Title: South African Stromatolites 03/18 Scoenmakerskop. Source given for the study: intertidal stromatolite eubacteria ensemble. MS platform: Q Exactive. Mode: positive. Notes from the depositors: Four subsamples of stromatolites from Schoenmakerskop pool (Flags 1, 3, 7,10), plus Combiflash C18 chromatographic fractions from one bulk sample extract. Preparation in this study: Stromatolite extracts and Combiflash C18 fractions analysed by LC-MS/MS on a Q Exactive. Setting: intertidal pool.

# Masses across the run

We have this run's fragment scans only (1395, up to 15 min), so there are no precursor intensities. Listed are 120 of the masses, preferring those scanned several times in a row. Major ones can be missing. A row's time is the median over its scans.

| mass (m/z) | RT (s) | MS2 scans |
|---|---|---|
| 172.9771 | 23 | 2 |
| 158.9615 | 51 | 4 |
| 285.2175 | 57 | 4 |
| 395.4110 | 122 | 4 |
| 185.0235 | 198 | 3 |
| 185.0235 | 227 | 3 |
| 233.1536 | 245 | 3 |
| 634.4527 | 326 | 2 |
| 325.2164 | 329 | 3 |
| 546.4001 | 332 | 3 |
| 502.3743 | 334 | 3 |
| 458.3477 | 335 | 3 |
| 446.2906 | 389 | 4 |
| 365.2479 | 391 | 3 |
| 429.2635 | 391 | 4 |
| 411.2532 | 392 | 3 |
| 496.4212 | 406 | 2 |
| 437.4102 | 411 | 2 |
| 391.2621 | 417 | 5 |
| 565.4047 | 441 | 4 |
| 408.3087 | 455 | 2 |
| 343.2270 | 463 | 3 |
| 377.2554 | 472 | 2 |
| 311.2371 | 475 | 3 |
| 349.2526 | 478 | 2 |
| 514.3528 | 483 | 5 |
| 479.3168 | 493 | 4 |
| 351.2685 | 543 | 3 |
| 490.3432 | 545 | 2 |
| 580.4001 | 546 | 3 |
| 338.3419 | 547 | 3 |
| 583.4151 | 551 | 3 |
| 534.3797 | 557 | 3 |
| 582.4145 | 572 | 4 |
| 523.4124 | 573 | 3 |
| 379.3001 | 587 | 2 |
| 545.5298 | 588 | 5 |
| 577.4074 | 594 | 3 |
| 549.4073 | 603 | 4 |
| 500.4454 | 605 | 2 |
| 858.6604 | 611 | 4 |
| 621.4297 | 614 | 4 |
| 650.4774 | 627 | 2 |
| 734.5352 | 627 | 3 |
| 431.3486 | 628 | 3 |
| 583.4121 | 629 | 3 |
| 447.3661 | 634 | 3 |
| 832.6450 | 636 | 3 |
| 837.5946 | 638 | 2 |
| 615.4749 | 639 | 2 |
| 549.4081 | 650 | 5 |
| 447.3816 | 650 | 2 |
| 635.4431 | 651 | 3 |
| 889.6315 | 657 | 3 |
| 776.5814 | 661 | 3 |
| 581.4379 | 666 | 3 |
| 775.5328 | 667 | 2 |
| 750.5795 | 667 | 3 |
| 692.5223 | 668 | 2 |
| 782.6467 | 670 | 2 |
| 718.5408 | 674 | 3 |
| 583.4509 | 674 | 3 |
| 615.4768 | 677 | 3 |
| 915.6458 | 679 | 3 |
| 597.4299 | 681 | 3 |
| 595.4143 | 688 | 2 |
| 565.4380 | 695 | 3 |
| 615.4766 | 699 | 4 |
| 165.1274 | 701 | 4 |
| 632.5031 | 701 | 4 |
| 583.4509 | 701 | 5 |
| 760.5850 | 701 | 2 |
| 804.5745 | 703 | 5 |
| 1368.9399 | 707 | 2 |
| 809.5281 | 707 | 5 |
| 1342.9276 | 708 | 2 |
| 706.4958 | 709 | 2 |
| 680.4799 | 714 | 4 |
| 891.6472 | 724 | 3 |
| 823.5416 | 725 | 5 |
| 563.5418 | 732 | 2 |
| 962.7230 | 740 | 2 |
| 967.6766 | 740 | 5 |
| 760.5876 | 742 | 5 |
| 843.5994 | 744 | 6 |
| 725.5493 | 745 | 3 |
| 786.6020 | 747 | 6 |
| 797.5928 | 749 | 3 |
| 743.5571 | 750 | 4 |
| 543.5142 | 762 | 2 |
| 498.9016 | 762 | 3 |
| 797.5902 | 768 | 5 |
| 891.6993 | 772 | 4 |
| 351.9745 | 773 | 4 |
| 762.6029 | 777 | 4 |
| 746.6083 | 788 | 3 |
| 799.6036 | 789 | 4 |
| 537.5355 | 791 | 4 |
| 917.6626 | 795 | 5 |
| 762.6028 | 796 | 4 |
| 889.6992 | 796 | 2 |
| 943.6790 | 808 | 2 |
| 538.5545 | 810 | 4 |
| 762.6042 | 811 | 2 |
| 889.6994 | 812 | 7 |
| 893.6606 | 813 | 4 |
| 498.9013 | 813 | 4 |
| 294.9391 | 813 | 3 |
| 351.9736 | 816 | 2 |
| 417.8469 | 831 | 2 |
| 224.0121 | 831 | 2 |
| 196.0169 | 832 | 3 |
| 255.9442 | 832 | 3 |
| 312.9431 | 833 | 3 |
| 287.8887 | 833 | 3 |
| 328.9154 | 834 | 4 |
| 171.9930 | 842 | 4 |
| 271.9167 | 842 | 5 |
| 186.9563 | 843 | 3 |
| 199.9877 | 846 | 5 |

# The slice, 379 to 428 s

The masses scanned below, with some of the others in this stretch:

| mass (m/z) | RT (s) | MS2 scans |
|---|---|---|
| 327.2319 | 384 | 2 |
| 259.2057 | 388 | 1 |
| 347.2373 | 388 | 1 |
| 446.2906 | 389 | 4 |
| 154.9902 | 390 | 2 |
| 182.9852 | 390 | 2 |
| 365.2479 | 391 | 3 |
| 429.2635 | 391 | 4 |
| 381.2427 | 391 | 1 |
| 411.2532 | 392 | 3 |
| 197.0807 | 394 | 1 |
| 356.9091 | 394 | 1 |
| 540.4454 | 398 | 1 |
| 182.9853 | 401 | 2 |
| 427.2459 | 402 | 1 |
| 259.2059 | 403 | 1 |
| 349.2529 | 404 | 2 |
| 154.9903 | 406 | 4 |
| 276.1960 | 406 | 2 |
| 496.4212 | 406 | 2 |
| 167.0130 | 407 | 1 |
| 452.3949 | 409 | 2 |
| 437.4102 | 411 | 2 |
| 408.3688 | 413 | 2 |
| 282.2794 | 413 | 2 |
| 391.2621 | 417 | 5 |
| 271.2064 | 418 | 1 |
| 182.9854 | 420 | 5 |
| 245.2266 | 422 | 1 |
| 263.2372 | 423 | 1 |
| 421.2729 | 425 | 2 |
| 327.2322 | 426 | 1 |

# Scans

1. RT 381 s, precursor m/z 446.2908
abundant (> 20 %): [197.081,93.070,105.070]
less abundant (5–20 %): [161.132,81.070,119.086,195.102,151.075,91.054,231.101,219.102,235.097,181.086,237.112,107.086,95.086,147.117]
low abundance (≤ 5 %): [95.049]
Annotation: Composition C26H40NO5+; not identified further. Confidence 0.97.
Peak formulas, by exact mass: 81.070 C6H9+; 91.054 C7H7+; 93.070 C7H9+; 95.049 C6H7O+; 95.086 C7H11+; 105.070 C8H9+; 107.086 C8H11+; 119.086 C9H11+; 147.117 C11H15+; 151.075 C9H11O2+; 161.132 C12H17+; 181.086 C10H13O3+; 195.102 C11H15O3+; 197.081 C10H13O4+; 219.102 C13H15O3+; 231.101 C14H15O3+; 235.097 C13H15O4+; 237.112 C13H17O4+

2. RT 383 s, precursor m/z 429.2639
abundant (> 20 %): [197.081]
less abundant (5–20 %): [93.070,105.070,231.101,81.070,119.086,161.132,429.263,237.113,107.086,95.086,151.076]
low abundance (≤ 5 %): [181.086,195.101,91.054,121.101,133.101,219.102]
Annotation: Composition C26H37O5+; not identified further. Confidence 0.94. Class: Prenol lipids.
Peak formulas, by exact mass: 81.070 C6H9+; 91.054 C7H7+; 93.070 C7H9+; 95.086 C7H11+; 105.070 C8H9+; 107.086 C8H11+; 119.086 C9H11+; 151.076 C9H11O2+; 161.132 C12H17+; 181.086 C10H13O3+; 195.101 C11H15O3+; 197.081 C10H13O4+; 219.102 C13H15O3+; 231.101 C14H15O3+ (C12H22O2 lost); 237.113 C13H17O4+ (C13H20O lost); 429.263 C26H37O5+ (precursor)

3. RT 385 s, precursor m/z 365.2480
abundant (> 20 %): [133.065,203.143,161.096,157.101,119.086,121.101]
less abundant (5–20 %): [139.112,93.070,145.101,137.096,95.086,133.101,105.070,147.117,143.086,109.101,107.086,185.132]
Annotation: C25H33O2+; most likely C25H32O2 as [M+H]+. No structure assigned. Confidence 0.99. Class: Prenol lipids.
Possible structures for C25H32O2 [M+H]+ (probability): CC(C=O)=CC=CC=C(C)C=CC=C(C)C=CC1=C(C)C(=O)CCC1(C)C (in silico): 0.09; CC(C=CC1=C(O)CCCC1(C)C)=CC=CC(C)=Cc1ccc(O)c(C)c1: 0.04; other: 0.87
Peak formulas, by exact mass: 93.070 C7H9+; 95.086 C7H11+; 105.070 C8H9+; 107.086 C8H11+; 109.101 C8H13+; 119.086 C9H11+; 133.065 C9H9O+; 137.096 C9H13O+; 139.112 C9H15O+; 143.086 C11H11+; 145.101 C11H13+; 147.117 C11H15+; 157.101 C12H13+; 161.096 C11H13O+; 185.132 C14H17+ (C11H16O2 lost); 203.143 C14H19O+ (C11H14O lost)

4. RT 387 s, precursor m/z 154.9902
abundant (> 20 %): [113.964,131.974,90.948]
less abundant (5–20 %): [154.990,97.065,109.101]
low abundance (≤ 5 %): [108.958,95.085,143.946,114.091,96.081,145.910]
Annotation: Likely iron adduct ion: FeC4H7N2O+. Confidence 0.92.

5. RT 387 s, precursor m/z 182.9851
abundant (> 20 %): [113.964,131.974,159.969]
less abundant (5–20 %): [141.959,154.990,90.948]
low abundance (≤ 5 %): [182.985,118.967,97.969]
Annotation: Likely inorganic or metal-containing ion. Confidence 0.80.

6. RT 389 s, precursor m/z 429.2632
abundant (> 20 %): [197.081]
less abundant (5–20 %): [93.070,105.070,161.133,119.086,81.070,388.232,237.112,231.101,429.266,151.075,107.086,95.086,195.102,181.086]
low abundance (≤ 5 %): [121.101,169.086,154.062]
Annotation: Composition C26H37O5+; not identified further. Confidence 0.94. Class: Prenol lipids.
Peak formulas, by exact mass: 81.070 C6H9+; 93.070 C7H9+; 95.086 C7H11+; 105.070 C8H9+; 107.086 C8H11+; 119.086 C9H11+; 151.075 C9H11O2+; 161.133 C12H17+; 169.086 C9H13O3+; 181.086 C10H13O3+; 195.102 C11H15O3+; 197.081 C10H13O4+; 231.101 C14H15O3+ (C12H22O2 lost); 237.112 C13H17O4+ (C13H20O lost); 429.266 C26H37O5+ (precursor)

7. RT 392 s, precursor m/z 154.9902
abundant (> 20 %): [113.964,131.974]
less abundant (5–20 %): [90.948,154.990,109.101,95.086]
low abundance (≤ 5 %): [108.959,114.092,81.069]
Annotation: Likely iron adduct ion: FeC4H7N2O+. Confidence 0.92.

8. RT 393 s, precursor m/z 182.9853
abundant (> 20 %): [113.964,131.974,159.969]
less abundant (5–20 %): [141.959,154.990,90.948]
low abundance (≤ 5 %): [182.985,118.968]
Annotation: Likely inorganic or metal-containing ion. Confidence 0.80.

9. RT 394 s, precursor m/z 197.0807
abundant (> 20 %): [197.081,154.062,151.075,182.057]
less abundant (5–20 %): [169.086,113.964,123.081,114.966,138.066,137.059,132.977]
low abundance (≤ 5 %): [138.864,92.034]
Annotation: C10H13O4+; most likely C10H12O4 as [M+H]+. No structure assigned. Confidence 0.94.
Possible structures for C10H12O4 [M+H]+ (probability): 2,6-dimethoxy-3,5-dimethylcyclohexa-2,5-diene-1,4-dione, COC1=C(C)C(=O)C(C)=C(OC)C1=O: 0.07; Aurantiogliocladin, COC1=C(OC)C(=O)C(C)=C(C)C1=O: 0.05; 4,5-dimethoxy-3,6-dimethylcyclohexa-3,5-diene-1,2-dione, COC1=C(C)C(=O)C(=O)C(C)=C1OC: 0.04; other: 0.84
Peak formulas, by exact mass: 123.081 C8H11O+ (C2H2O3 lost); 137.059 C8H9O2+ (C2H4O2 lost); 151.075 C9H11O2+ (CH2O2 lost); 154.062 C8H10O3+•; 169.086 C9H13O3+ (CO lost); 182.057 C9H10O4+•; 197.081 C10H13O4+ (precursor)

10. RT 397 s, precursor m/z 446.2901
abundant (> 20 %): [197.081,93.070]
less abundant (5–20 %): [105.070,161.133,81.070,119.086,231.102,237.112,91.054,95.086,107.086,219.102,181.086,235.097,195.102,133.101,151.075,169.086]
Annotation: Composition C26H40NO5+; not identified further. Confidence 0.97.
Peak formulas, by exact mass: 81.070 C6H9+; 91.054 C7H7+; 93.070 C7H9+; 95.086 C7H11+; 105.070 C8H9+; 107.086 C8H11+; 119.086 C9H11+; 151.075 C9H11O2+; 161.133 C12H17+; 169.086 C9H13O3+; 181.086 C10H13O3+; 195.102 C11H15O3+; 197.081 C10H13O4+; 219.102 C13H15O3+; 231.102 C14H15O3+; 235.097 C13H15O4+; 237.112 C13H17O4+

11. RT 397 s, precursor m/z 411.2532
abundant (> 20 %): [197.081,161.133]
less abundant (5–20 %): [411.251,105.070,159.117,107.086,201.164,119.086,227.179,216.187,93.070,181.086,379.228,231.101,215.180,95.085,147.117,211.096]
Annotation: Composition C26H35O4+; not identified further. Confidence 0.96.
Peak formulas, by exact mass: 93.070 C7H9+; 95.085 C7H11+; 105.070 C8H9+; 107.086 C8H11+; 119.086 C9H11+; 147.117 C11H15+; 159.117 C12H15+; 161.133 C12H17+; 181.086 C10H13O3+; 197.081 C10H13O4+; 201.164 C15H21+; 211.096 C11H15O4+; 215.180 C16H23+ (C10H12O4 lost); 227.179 C17H23+ (C9H12O4 lost); 231.101 C14H15O3+ (C12H20O lost); 379.228 C25H31O3+ (CH4O lost); 411.251 C26H35O4+ (precursor)

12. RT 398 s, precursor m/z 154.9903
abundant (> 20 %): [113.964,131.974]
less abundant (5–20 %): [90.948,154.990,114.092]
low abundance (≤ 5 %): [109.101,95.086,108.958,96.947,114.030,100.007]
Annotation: Likely iron adduct ion: FeC4H7N2O+. Confidence 0.92.

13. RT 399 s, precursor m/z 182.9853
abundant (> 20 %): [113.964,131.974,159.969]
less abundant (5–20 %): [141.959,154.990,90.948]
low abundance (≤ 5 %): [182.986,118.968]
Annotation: Likely inorganic or metal-containing ion. Confidence 0.80.

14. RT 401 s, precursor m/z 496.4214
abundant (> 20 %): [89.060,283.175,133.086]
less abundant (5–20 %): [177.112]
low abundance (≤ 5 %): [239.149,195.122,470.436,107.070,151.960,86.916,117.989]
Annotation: C26H58NO7+; most likely C26H54O7 as [M+NH4]+. No structure assigned. Confidence 0.92. Class: Organooxygen compounds.
Peak formulas, by exact mass: 283.175 C12H27O7+

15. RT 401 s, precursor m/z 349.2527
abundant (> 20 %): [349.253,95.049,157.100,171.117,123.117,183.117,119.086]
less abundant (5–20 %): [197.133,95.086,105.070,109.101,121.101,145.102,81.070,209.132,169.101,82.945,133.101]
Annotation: Tentative composition C25H33O+. A better scan would help confirm this. Confidence 0.77.
Possible structures (probability): CC(C=O)=CC=CC=C(C)C=CC=C(C)C=CC1C(C)=CC(O)CC1(C)C as [M+H-H2O]+: 0.07; CC(C=O)=CC=CC=C(C)C=CC=C(C)C=CC1C(C)=CC=CC1(C)C as [M+H]+ (in silico): 0.03; other: 0.90
Peak formulas, by exact mass: 81.070 C6H9+; 95.049 C6H7O+; 95.086 C7H11+; 105.070 C8H9+; 109.101 C8H13+; 119.086 C9H11+; 123.117 C9H15+; 145.102 C11H13+; 157.100 C12H13+ (C13H20O lost); 169.101 C13H13+ (C12H20O lost); 171.117 C13H15+ (C12H18O lost); 183.117 C14H15+ (C11H18O lost); 197.133 C15H17+ (C10H16O lost); 209.132 C16H17+ (C9H16O lost); 349.253 C25H33O+ (precursor)

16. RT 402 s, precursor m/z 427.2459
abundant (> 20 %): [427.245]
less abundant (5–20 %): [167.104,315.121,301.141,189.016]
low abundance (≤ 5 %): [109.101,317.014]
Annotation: C24H36NaO5+; most likely C24H36O5 as [M+Na]+. No structure assigned. Confidence 0.98. Class: Benzene and substituted derivatives.
Possible structures for C24H36O5 [M+Na]+ (probability): CCCCC(CC)COC(=O)c1ccccc1C(=O)OCC(CC)CCC(C)=O (in silico): 0.08; 2-O-octanoyl 1-O-octyl benzene-1,2-dicarboxylate, CCCCCCCCOC(=O)c1ccccc1C(=O)OC(=O)CCCCCCC: 0.05; other: 0.87
Peak formulas, by exact mass: 109.101 C8H13+; 167.104 C8H16NaO2+; 189.016 C8H6NaO4+; 301.141 C16H22NaO4+ (C8H14O lost); 315.121 C16H20NaO5+ (C8H16 lost); 427.245 C24H36NaO5+ (precursor)

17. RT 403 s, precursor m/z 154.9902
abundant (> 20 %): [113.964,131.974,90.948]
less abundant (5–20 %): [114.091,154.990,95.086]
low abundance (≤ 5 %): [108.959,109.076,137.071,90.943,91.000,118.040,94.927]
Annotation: Likely inorganic or metal-containing ion. Confidence 0.80.

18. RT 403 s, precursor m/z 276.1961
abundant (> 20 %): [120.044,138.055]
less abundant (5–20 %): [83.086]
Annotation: Tentatively Menthyl anthranilate, CC1CCC(C(C)C)C(OC(=O)c2ccccc2N)C1 (C17H25NO2, [M+H]+). Confidence 0.69. Class: Prenol lipids.
Possible structures for C17H25NO2 [M+H]+ (probability): Menthyl anthranilate, CC1CCC(C(C)C)C(OC(=O)c2ccccc2N)C1: 0.69; Citronellyl anthranilate, CC(C)=CCCC(C)CCOC(=O)c1ccccc1N: 0.15; other: 0.16
Peak formulas, by exact mass: 83.086 C6H11+ (C11H15NO2 lost); 120.044 C7H6NO+ (C10H20O lost); 138.055 C7H8NO2+ (C10H18 lost)

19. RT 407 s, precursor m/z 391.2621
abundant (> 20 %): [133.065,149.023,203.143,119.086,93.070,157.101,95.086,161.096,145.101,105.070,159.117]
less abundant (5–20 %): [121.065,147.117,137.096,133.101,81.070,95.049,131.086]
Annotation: Tentative composition C27H35O2+. Confidence 0.61.
Possible structures for C27H34O2 [M+H]+ (probability): CC(C=CC=O)=CC=CC=C(C)C=CC=C(C)C=CC1=C(C)C(=O)CCC1(C)C (in silico): 0.21; other: 0.79
Peak formulas, by exact mass: 81.070 C6H9+; 93.070 C7H9+; 95.049 C6H7O+; 95.086 C7H11+; 105.070 C8H9+; 119.086 C9H11+; 121.065 C8H9O+; 131.086 C10H11+; 133.065 C9H9O+; 137.096 C9H13O+; 145.101 C11H13+; 147.117 C11H15+; 157.101 C12H13+; 159.117 C12H15+; 161.096 C11H13O+; 203.143 C14H19O+ (C13H16O lost)

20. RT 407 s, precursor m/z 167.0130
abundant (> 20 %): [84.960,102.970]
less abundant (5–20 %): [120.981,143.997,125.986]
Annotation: Likely inorganic or metal-containing ion. Confidence 0.80.

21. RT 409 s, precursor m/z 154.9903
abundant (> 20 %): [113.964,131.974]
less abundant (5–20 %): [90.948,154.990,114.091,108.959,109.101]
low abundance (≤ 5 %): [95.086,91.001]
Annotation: Likely iron adduct ion: FeC4H7N2O+. Confidence 0.92.

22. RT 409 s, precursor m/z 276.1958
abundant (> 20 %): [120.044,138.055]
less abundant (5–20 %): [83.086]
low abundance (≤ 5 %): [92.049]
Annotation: Tentatively Menthyl anthranilate, CC1CCC(C(C)C)C(OC(=O)c2ccccc2N)C1 (C17H25NO2, [M+H]+). Confidence 0.69. Class: Prenol lipids.
Possible structures for C17H25NO2 [M+H]+ (probability): Menthyl anthranilate, CC1CCC(C(C)C)C(OC(=O)c2ccccc2N)C1: 0.69; Citronellyl anthranilate, CC(C)=CCCC(C)CCOC(=O)c1ccccc1N: 0.15; other: 0.16
Peak formulas, by exact mass: 83.086 C6H11+ (C11H15NO2 lost); 120.044 C7H6NO+ (C10H20O lost); 138.055 C7H8NO2+ (C10H18 lost)

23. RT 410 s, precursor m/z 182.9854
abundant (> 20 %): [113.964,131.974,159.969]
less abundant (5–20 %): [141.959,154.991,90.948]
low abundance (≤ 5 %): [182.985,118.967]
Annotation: Likely inorganic or metal-containing ion. Confidence 0.80.

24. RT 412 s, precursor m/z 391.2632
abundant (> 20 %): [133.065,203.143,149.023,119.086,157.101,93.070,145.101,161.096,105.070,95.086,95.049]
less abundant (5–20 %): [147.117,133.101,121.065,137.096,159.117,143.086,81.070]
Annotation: Tentative composition C27H35O2+. Confidence 0.61.
Possible structures for C27H34O2 [M+H]+ (probability): CC(C=CC=O)=CC=CC=C(C)C=CC=C(C)C=CC1=C(C)C(=O)CCC1(C)C (in silico): 0.21; other: 0.79
Peak formulas, by exact mass: 81.070 C6H9+; 93.070 C7H9+; 95.049 C6H7O+; 95.086 C7H11+; 105.070 C8H9+; 119.086 C9H11+; 121.065 C8H9O+; 133.065 C9H9O+; 137.096 C9H13O+; 143.086 C11H11+; 145.101 C11H13+; 147.117 C11H15+; 157.101 C12H13+; 159.117 C12H15+; 161.096 C11H13O+; 203.143 C14H19O+ (C13H16O lost)

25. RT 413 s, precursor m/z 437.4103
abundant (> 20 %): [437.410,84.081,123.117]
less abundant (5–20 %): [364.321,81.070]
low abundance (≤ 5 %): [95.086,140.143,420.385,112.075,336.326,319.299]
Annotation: C27H53N2O2+; most likely C27H52N2O2 as [M+H]+. No structure assigned. Confidence 0.87.
Possible structures for C27H52N2O2 [M+H]+ (probability): CCCCCCCCCCCCCCCCC(=O)C(=O)NC1CC(C)(C)NC(C)(C)C1 (in silico): 0.13; CCCCCCC(O)CC=CCCCCCCCC(=O)NC1CC(C)(C)NC(C)(C)C1 (in silico): 0.07; other: 0.80
Peak formulas, by exact mass: 81.070 C6H9+; 84.081 C5H10N+; 95.086 C7H11+; 123.117 C9H15+; 140.143 C9H18N+; 364.321 C23H42NO2+ (C4H11N lost); 420.385 C27H50NO2+ (NH3 lost); 437.410 C27H53N2O2+ (precursor)

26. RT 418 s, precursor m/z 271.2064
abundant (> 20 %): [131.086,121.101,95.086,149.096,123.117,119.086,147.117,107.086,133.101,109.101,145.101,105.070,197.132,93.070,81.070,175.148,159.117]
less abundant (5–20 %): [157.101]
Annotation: Composition C19H27O+; not identified further. Confidence 1.00.
Peak formulas, by exact mass: 81.070 C6H9+ (C13H18O lost); 93.070 C7H9+ (C12H18O lost); 95.086 C7H11+ (C12H16O lost); 105.070 C8H9+ (C11H18O lost); 107.086 C8H11+ (C11H16O lost); 109.101 C8H13+ (C11H14O lost); 119.086 C9H11+ (C10H16O lost); 123.117 C9H15+ (C10H12O lost); 131.086 C10H11+ (C9H16O lost); 145.101 C11H13+ (C8H14O lost); 147.117 C11H15+ (C8H12O lost); 149.096 C10H13O+ (C9H14 lost); 157.101 C12H13+ (C7H14O lost); 159.117 C12H15+ (C7H12O lost); 175.148 C13H19+ (C6H8O lost); 197.132 C15H17+ (C4H10O lost)

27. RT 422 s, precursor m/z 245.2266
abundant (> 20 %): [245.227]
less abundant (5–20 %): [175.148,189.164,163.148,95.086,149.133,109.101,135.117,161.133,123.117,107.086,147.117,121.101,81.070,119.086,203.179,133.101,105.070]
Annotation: Composition C18H29+; not identified further. Confidence 1.00.
Peak formulas, by exact mass: 81.070 C6H9+ (C12H20 lost); 95.086 C7H11+ (C11H18 lost); 105.070 C8H9+ (C10H20 lost); 107.086 C8H11+ (C10H18 lost); 109.101 C8H13+ (C10H16 lost); 119.086 C9H11+ (C9H18 lost); 123.117 C9H15+ (C9H14 lost); 135.117 C10H15+ (C8H14 lost); 147.117 C11H15+ (C7H14 lost); 149.133 C11H17+ (C7H12 lost); 161.133 C12H17+ (C6H12 lost); 163.148 C12H19+ (C6H10 lost); 175.148 C13H19+ (C5H10 lost); 189.164 C14H21+ (C4H8 lost); 203.179 C15H23+ (C3H6 lost); 245.227 C18H29+ (precursor)

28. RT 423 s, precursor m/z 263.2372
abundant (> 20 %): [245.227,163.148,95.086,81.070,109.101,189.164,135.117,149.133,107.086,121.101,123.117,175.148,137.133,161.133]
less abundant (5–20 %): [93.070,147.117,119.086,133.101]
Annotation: A weak lead: FA 18:2, C18H32O2, [M+H-H2O]+. Confidence 0.68.
Peak formulas, by exact mass: 81.070 C6H9+ (C12H22O lost); 93.070 C7H9+ (C11H22O lost); 95.086 C7H11+ (C11H20O lost); 107.086 C8H11+ (C10H20O lost); 109.101 C8H13+ (C10H18O lost); 119.086 C9H11+ (C9H20O lost); 123.117 C9H15+ (C9H16O lost); 135.117 C10H15+ (C8H16O lost); 137.133 C10H17+ (C8H14O lost); 147.117 C11H15+ (C7H16O lost); 149.133 C11H17+ (C7H14O lost); 161.133 C12H17+ (C6H14O lost); 163.148 C12H19+ (C6H12O lost); 175.148 C13H19+ (C5H12O lost); 189.164 C14H21+ (C4H10O lost); 245.227 C18H29+ (H2O lost)

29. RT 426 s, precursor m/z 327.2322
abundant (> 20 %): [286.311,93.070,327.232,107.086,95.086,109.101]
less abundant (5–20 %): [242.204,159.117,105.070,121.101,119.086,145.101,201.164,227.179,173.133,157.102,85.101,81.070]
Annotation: C22H31O2+; most likely C22H30O2 as [M+H]+. No structure assigned. Confidence 0.77.
Possible structures for C22H30O2 [M+H]+ (probability): CC(=CC=CC(C)=CC(=O)O)C=C1CCCC(C2CC2)=C1C(C)C: 0.35; CC(C=CC1=C(C)C2CCC2CC1(C)C)=CC=CC(C)=CC(=O)O: 0.06; CCC1CCC2(CC2)C(C=CC(C)=CC=CC(C)=CC(=O)O)=C1C: 0.03; other: 0.56
Peak formulas, by exact mass: 81.070 C6H9+; 85.101 C6H13+; 93.070 C7H9+; 95.086 C7H11+; 105.070 C8H9+; 107.086 C8H11+; 109.101 C8H13+; 119.086 C9H11+; 145.101 C11H13+ (C11H18O2 lost); 157.102 C12H13+ (C10H18O2 lost); 159.117 C12H15+ (C10H16O2 lost); 173.133 C13H17+ (C9H14O2 lost); 201.164 C15H21+ (C7H10O2 lost); 227.179 C17H23+ (C5H8O2 lost); 242.204 C18H26+•; 327.232 C22H31O2+ (precursor)

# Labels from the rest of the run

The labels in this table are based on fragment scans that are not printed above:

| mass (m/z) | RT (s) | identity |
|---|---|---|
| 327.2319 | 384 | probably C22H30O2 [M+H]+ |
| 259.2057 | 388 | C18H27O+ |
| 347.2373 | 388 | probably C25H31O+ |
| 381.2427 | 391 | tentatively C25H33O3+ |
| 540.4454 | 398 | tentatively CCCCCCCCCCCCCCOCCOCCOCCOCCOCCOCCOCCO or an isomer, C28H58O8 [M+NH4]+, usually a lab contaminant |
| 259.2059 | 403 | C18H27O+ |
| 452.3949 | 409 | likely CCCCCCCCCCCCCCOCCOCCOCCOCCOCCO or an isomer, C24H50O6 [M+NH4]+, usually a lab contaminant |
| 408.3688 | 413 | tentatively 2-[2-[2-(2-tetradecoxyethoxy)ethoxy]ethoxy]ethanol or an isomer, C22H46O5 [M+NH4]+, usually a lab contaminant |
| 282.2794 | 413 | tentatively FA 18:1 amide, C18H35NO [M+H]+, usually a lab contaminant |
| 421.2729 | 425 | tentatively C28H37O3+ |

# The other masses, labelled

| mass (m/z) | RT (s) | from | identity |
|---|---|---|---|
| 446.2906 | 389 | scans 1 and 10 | C26H40NO5+ |
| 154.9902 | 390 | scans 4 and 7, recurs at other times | probably an iron adduct ion (perhaps background, or a peak's tail) |
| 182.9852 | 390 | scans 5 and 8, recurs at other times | probably an inorganic or metal-containing ion (perhaps background, or a peak's tail) |
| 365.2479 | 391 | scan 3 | probably C25H32O2 [M+H]+ |
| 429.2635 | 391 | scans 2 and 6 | C26H37O5+ |
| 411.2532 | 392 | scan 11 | C26H35O4+ |
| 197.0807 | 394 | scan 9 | probably C10H12O4 [M+H]+ |
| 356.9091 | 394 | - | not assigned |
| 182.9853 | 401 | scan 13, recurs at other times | probably an inorganic or metal-containing ion (perhaps background, or a peak's tail) |
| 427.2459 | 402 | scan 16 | probably C24H36O5 [M+Na]+ |
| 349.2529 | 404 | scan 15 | tentatively C25H33O+ |
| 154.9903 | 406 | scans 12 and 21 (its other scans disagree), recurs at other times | probably an iron adduct ion (perhaps background, or a peak's tail) |
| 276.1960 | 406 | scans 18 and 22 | tentatively Menthyl anthranilate, C17H25NO2 [M+H]+ |
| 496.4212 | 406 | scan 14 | probably C26H54O7 [M+NH4]+ |
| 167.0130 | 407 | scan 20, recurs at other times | probably an inorganic or metal-containing ion (perhaps background, or a peak's tail) |
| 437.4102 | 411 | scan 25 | probably C27H52N2O2 [M+H]+ |
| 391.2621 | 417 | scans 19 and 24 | tentatively C27H35O2+ |
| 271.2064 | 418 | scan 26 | C19H27O+ |
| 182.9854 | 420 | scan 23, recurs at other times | probably an inorganic or metal-containing ion (perhaps background, or a peak's tail) |
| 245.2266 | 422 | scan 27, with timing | probably [M+H-2H2O]+ of the molecule that gives 263.2372 (tentatively FA 18:2) |
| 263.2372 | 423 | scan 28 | tentatively FA 18:2, C18H32O2 [M+H-H2O]+ |
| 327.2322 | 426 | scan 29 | probably C22H30O2 [M+H]+ |

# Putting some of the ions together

- At 423 s, 2 masses probably come from one molecule, tentatively FA 18:2 (C18H32O2): 263.2372 [M+H-H2O]+ and 245.2266 [M+H-2H2O]+.